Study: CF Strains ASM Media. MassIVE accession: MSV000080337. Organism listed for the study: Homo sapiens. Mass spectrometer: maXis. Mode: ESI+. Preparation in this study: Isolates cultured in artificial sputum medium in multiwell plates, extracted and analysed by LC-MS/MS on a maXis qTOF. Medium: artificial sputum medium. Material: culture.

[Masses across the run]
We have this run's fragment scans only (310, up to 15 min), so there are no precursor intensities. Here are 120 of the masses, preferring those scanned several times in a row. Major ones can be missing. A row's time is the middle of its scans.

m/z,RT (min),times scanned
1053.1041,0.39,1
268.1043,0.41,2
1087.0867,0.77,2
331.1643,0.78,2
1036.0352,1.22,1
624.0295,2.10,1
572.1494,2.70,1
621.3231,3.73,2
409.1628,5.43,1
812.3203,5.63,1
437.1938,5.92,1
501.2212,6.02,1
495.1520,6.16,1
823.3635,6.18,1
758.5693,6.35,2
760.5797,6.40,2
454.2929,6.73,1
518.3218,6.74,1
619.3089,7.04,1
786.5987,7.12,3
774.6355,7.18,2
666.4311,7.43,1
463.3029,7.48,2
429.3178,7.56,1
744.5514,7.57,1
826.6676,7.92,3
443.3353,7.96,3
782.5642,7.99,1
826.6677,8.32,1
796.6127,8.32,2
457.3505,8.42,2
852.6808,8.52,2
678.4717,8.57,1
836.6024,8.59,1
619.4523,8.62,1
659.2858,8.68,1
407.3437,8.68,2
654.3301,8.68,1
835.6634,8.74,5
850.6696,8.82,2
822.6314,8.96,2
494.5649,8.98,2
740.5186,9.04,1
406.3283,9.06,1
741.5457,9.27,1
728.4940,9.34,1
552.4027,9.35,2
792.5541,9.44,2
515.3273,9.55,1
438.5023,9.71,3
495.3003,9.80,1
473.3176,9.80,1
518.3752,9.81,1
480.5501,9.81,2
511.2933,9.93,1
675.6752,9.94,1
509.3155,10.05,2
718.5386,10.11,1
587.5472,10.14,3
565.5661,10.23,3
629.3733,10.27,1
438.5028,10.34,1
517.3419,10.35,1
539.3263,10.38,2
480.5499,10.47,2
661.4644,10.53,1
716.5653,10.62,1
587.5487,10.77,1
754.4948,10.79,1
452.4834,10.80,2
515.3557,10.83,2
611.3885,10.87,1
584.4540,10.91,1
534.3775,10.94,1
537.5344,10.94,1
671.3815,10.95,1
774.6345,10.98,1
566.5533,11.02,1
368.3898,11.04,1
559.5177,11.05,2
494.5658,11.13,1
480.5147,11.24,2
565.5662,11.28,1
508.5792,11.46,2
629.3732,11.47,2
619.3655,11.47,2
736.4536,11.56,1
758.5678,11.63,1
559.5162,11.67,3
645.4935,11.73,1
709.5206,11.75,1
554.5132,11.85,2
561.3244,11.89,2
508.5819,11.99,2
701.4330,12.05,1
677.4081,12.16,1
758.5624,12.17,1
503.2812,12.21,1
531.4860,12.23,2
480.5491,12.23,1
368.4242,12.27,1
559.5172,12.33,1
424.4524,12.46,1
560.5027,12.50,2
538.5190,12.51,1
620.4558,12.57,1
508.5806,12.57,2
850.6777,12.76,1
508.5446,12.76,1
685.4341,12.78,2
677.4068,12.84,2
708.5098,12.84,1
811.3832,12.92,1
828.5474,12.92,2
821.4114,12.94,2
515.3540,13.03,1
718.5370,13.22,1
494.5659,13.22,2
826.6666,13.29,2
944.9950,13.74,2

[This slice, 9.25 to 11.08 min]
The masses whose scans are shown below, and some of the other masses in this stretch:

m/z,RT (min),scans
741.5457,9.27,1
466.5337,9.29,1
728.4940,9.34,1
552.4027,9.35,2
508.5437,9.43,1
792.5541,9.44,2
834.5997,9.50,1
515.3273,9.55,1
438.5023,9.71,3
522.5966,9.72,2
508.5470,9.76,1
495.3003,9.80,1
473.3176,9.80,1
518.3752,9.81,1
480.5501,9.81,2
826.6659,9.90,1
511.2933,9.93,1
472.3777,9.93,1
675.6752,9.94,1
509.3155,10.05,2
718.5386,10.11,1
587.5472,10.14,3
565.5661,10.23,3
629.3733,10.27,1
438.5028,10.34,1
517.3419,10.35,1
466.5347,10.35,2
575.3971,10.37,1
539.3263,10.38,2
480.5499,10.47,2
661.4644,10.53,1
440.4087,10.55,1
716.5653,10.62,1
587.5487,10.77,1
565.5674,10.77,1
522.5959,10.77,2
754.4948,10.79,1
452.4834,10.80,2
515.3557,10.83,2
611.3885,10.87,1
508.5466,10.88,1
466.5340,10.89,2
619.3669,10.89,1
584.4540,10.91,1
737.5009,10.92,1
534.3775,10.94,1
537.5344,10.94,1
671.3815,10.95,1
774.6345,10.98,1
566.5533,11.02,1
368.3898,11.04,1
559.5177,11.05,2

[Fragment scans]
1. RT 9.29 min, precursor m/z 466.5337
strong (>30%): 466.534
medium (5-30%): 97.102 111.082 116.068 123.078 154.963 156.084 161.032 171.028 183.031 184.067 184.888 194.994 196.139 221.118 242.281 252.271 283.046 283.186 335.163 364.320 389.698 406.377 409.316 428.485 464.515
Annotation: Ion formula probably C32H68N+.

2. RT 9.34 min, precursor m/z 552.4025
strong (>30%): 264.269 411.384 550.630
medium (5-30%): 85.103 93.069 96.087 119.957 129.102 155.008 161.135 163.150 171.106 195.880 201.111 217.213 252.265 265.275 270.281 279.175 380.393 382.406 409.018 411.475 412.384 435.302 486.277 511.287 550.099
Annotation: [M+H]+ of LPE 23:0, C28H58NO7P (rule-based lipid annotation).
Fragment ions:
  93.069 C7H9+
  201.111 C10H17O4+
  264.269 C18H34N+
  270.281 C17H36NO+
  279.175 C20H23O+
  382.406 C25H52NO+
  411.384 C26H51O3+
  435.302 C26H44O3P+

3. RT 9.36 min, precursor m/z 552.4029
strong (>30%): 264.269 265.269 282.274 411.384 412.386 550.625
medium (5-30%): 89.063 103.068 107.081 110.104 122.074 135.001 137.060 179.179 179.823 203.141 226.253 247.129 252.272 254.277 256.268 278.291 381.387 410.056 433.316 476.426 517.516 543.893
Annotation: Fragments are those of a lysophosphatidylethanolamine. Mass fits LPE 23:0, C28H58NO7P, as [M+H]+. Branching and the place of the chain on the backbone are not determined.
Fragment ions:
  137.060 C8H9O2+
  179.179 C13H23+
  226.253 C15H32N+
  264.269 C18H34N+
  411.384 C26H51O3+

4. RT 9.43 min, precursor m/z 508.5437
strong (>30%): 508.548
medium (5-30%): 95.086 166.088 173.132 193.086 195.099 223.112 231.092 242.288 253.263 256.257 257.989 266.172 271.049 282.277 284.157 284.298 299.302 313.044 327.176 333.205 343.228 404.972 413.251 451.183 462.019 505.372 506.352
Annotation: Ion formula probably C34H70NO+. A better scan would help confirm this.

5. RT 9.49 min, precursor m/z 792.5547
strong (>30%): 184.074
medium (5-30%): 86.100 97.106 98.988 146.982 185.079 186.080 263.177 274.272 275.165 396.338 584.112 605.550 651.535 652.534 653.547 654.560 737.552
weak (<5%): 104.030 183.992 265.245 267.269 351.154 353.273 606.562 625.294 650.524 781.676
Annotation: Ion formula probably C45H79NO8P+. Likely class: Glycerophospholipids.
Fragment ions:
  184.074 C5H15NO4P+
  267.269 C18H35O+
  274.272 C16H36NO2+
  275.165 C17H23O3+
  351.154 C15H28O7P+
  605.550 C39H73O4+
  650.524 C39H73NO4P+
  651.535 C43H71O4+
  737.552 C43H78O7P+ (C2HNO lost)

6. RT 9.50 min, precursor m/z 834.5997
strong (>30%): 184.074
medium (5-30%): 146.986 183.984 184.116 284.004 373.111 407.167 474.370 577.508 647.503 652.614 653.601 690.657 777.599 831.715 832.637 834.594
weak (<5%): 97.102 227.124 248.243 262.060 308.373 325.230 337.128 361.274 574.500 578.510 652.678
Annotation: Probably PC 40:6, C48H84NO8P, as [M+H]+.
Fragment ions:
  97.102 C7H13+
  146.986 C4H4O4P+
  184.074 C5H15NO4P+
  361.274 C23H37O3+
  474.370 C26H53NO4P+
  647.503 C36H72O7P+
  834.594 C48H85NO8P+ (precursor)

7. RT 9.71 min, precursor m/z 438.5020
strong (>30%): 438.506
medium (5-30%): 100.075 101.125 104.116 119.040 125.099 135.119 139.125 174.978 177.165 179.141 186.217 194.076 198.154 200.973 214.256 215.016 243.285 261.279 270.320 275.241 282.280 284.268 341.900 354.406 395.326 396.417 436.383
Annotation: Ion formula probably C30H64N+. A better scan would help confirm this.

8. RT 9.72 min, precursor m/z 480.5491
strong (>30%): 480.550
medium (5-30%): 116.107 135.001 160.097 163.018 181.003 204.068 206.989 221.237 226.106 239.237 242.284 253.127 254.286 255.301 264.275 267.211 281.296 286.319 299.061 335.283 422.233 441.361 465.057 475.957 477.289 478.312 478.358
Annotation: Ion formula probably C33H70N+. A better scan would help confirm this.

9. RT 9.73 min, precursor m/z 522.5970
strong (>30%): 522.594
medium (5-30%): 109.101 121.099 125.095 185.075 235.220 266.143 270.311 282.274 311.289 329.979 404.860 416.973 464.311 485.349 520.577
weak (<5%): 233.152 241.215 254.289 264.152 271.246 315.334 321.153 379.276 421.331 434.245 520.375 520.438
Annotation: Ion formula probably C36H76N+.

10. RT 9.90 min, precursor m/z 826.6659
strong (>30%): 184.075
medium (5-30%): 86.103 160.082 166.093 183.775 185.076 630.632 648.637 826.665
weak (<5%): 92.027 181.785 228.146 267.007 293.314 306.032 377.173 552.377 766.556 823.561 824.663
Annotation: ether phosphatidylcholine; PC O-40:3; C48H92NO7P; [M+H]+.

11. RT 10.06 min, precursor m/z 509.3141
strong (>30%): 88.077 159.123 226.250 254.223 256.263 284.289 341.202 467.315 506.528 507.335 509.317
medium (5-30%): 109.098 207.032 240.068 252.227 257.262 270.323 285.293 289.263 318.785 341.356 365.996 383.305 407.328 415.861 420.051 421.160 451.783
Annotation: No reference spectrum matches. No confident formula. Small ions: 159.123 C6H15N4O+, 88.077 C4H10NO+.

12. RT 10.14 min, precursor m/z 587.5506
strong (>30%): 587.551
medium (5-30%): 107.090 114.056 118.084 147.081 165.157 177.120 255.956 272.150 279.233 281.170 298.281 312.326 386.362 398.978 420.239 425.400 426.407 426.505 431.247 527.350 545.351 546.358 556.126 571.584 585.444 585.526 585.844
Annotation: Ion formula probably C36H72N2NaO2+. This ion alone may not settle the call.

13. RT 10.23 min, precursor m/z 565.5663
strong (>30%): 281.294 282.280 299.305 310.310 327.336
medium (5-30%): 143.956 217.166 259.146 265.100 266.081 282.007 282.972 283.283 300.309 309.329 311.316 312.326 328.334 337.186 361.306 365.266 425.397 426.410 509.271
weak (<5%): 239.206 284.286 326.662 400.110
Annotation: Likely N-[2-(hexadecanoylamino)ethyl]octadecanamide, CCCCCCCCCCCCCCCCCC(=O)NCCNC(=O)CCCCCCCCCCCCCCC or a close isomer (C36H72N2O2, [M+H]+).
Fragment ions:
  281.294 C18H37N2+
  282.280 C18H36NO+
  299.305 C18H39N2O+
  310.310 C20H40NO+
  312.326 C20H42NO+
  327.336 C20H43N2O+

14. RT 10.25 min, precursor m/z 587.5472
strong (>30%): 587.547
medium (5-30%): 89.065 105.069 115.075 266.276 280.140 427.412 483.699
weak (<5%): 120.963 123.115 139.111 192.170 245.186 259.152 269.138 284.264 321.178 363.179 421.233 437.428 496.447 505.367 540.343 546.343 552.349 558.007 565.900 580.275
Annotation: Ion formula probably C36H72N2NaO2+. This ion alone may not settle the call.

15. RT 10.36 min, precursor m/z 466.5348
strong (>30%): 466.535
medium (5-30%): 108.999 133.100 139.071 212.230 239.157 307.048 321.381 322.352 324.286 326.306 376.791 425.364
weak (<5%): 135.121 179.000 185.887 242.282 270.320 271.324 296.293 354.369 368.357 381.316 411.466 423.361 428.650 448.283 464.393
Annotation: Ion formula probably C32H68N+.

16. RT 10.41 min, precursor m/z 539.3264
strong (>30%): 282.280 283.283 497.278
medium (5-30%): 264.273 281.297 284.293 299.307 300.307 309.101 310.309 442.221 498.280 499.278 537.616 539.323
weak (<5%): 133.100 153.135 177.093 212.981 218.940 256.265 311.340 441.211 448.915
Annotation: Ion formula probably C31H49NaO4P+. This ion alone may not settle the call. Much of the strong signal is not assigned to this ion.

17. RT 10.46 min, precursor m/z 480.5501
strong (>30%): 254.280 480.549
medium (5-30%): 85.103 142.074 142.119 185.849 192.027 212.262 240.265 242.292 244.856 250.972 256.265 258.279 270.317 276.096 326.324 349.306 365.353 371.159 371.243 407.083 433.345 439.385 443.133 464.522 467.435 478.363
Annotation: Ion formula probably C33H70N+. Much of the strong signal is not assigned to this ion.

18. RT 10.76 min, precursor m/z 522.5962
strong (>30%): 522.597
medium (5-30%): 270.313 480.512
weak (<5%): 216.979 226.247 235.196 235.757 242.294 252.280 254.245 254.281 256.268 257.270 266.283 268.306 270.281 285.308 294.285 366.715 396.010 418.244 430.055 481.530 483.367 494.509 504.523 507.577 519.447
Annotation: Ion formula probably C36H76N+.

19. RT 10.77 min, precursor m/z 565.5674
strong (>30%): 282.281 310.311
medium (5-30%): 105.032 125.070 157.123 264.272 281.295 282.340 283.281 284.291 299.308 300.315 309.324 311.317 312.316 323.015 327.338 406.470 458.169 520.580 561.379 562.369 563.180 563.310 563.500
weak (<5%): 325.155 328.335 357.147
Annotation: Likely N-[2-(hexadecanoylamino)ethyl]octadecanamide, CCCCCCCCCCCCCCCCCC(=O)NCCNC(=O)CCCCCCCCCCCCCCC or a close isomer (C36H72N2O2, [M+H]+). Likely class: Fatty Acyls.
Fragment ions:
  105.032 C7H5O+
  125.070 C6H9N2O+
  157.123 C9H17O2+
  281.295 C18H37N2+
  282.281 C18H36NO+
  309.324 C20H41N2+
  310.311 C20H40NO+
  327.338 C20H43N2O+

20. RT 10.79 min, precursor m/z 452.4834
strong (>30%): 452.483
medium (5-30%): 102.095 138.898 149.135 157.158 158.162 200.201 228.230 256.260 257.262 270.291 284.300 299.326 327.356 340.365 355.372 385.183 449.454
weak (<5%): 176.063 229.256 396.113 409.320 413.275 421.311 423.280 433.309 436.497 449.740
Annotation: Ion formula probably C30H62NO+. A better scan would help confirm this.

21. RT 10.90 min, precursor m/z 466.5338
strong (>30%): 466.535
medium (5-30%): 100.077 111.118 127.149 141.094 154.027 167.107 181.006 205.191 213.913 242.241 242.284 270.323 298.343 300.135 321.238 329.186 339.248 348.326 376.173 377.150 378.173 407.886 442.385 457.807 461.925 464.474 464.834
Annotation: Ion formula probably C32H68N+.

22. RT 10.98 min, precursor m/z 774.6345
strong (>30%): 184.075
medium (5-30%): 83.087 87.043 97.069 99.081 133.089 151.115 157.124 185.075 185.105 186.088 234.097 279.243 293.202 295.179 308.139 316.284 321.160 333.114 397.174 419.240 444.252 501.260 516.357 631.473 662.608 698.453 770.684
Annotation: ether phosphatidylcholine; PC O-36:1; C44H88NO7P; [M+H]+. Sum composition; the individual chains are not resolved.
Fragment ions:
  83.087 C6H11+
  87.043 C4H7O2+
  99.081 C6H11O+
  184.075 C12H10NO+
  186.088 C5H17NO4P+
  316.284 C18H38NO3+
  321.160 C18H26O3P+
  631.473 C35H68O7P+
  662.608 C42H80NO4+

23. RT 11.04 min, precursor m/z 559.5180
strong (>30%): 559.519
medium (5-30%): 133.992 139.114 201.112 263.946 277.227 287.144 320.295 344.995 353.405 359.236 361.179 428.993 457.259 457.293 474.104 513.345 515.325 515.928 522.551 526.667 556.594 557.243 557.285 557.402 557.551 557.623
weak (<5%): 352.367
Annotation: Ion formula probably C34H68N2NaO2+. This ion alone may not settle the call.

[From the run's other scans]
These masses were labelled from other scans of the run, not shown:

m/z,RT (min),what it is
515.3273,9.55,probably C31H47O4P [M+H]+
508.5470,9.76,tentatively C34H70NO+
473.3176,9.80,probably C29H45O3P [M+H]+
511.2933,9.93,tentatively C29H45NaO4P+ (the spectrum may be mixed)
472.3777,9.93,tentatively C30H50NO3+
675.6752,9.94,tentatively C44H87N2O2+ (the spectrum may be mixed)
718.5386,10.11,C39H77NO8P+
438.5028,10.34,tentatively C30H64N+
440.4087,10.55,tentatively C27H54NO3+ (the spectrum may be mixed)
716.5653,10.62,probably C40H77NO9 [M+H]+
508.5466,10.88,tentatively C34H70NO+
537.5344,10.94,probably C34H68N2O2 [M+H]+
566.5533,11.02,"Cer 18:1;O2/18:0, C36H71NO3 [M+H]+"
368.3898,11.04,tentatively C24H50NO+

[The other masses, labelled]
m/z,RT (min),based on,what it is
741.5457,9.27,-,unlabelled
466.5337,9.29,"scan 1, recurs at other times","tentatively C32H68N+ (perhaps background, or a peak's tail)"
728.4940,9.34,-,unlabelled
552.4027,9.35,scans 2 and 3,"LPE 23:0, C28H58NO7P [M+H]+"
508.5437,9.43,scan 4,tentatively C34H70NO+
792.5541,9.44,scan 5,tentatively C45H79NO8P+
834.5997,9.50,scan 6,"likely PC 40:6, C48H84NO8P [M+H]+"
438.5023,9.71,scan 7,tentatively C30H64N+
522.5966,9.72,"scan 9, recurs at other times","tentatively C36H76N+ (perhaps background, or a peak's tail)"
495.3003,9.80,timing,probably [M+Na]+ of the molecule that gives 473.3176 (C29H45O3P)
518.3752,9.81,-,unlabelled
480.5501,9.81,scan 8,tentatively C33H70N+
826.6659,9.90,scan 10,"PC O-40:3, C48H92NO7P [M+H]+"
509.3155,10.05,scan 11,unlabelled
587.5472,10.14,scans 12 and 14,tentatively C36H72N2NaO2+
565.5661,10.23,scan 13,"likely N-[2-(hexadecanoylamino)ethyl]octadecanamide or an isomer, C36H72N2O2 [M+H]+, usually a lab contaminant"
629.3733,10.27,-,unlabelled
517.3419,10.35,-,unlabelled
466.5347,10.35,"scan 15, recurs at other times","tentatively C32H68N+ (perhaps background, or a peak's tail)"
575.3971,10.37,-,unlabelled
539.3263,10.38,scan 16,tentatively C31H49NaO4P+ (the spectrum may be mixed)
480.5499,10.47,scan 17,tentatively C33H70N+ (the spectrum may be mixed)
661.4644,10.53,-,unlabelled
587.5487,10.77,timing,"probably [M+Na]+ of the molecule that gives 565.5674 (likely N-[2-(hexadecanoylamino)ethyl]octadecanamide or an isomer), usually a lab contaminant"
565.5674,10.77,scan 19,"likely N-[2-(hexadecanoylamino)ethyl]octadecanamide or an isomer, C36H72N2O2 [M+H]+, usually a lab contaminant"
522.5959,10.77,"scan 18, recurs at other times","tentatively C36H76N+ (perhaps background, or a peak's tail)"
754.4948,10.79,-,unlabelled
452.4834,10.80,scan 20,tentatively C30H62NO+
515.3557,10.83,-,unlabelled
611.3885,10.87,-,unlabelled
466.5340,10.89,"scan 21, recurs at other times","tentatively C32H68N+ (perhaps background, or a peak's tail)"
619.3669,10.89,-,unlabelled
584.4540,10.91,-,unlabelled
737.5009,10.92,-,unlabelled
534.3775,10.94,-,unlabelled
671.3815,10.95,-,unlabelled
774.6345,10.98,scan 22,"PC O-36:1, C44H88NO7P [M+H]+"
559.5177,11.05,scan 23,tentatively C34H68N2NaO2+

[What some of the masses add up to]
- At 9.80 min, 2 masses probably come from one molecule, C29H45O3P: 473.3176 [M+H]+ and 495.3003 [M+Na]+.
- At 10.77 min, 2 masses probably come from one molecule, likely N-[2-(hexadecanoylamino)ethyl]octadecanamide or an isomer (C36H72N2O2), usually a lab contaminant: 565.5674 [M+H]+ and 587.5487 [M+Na]+.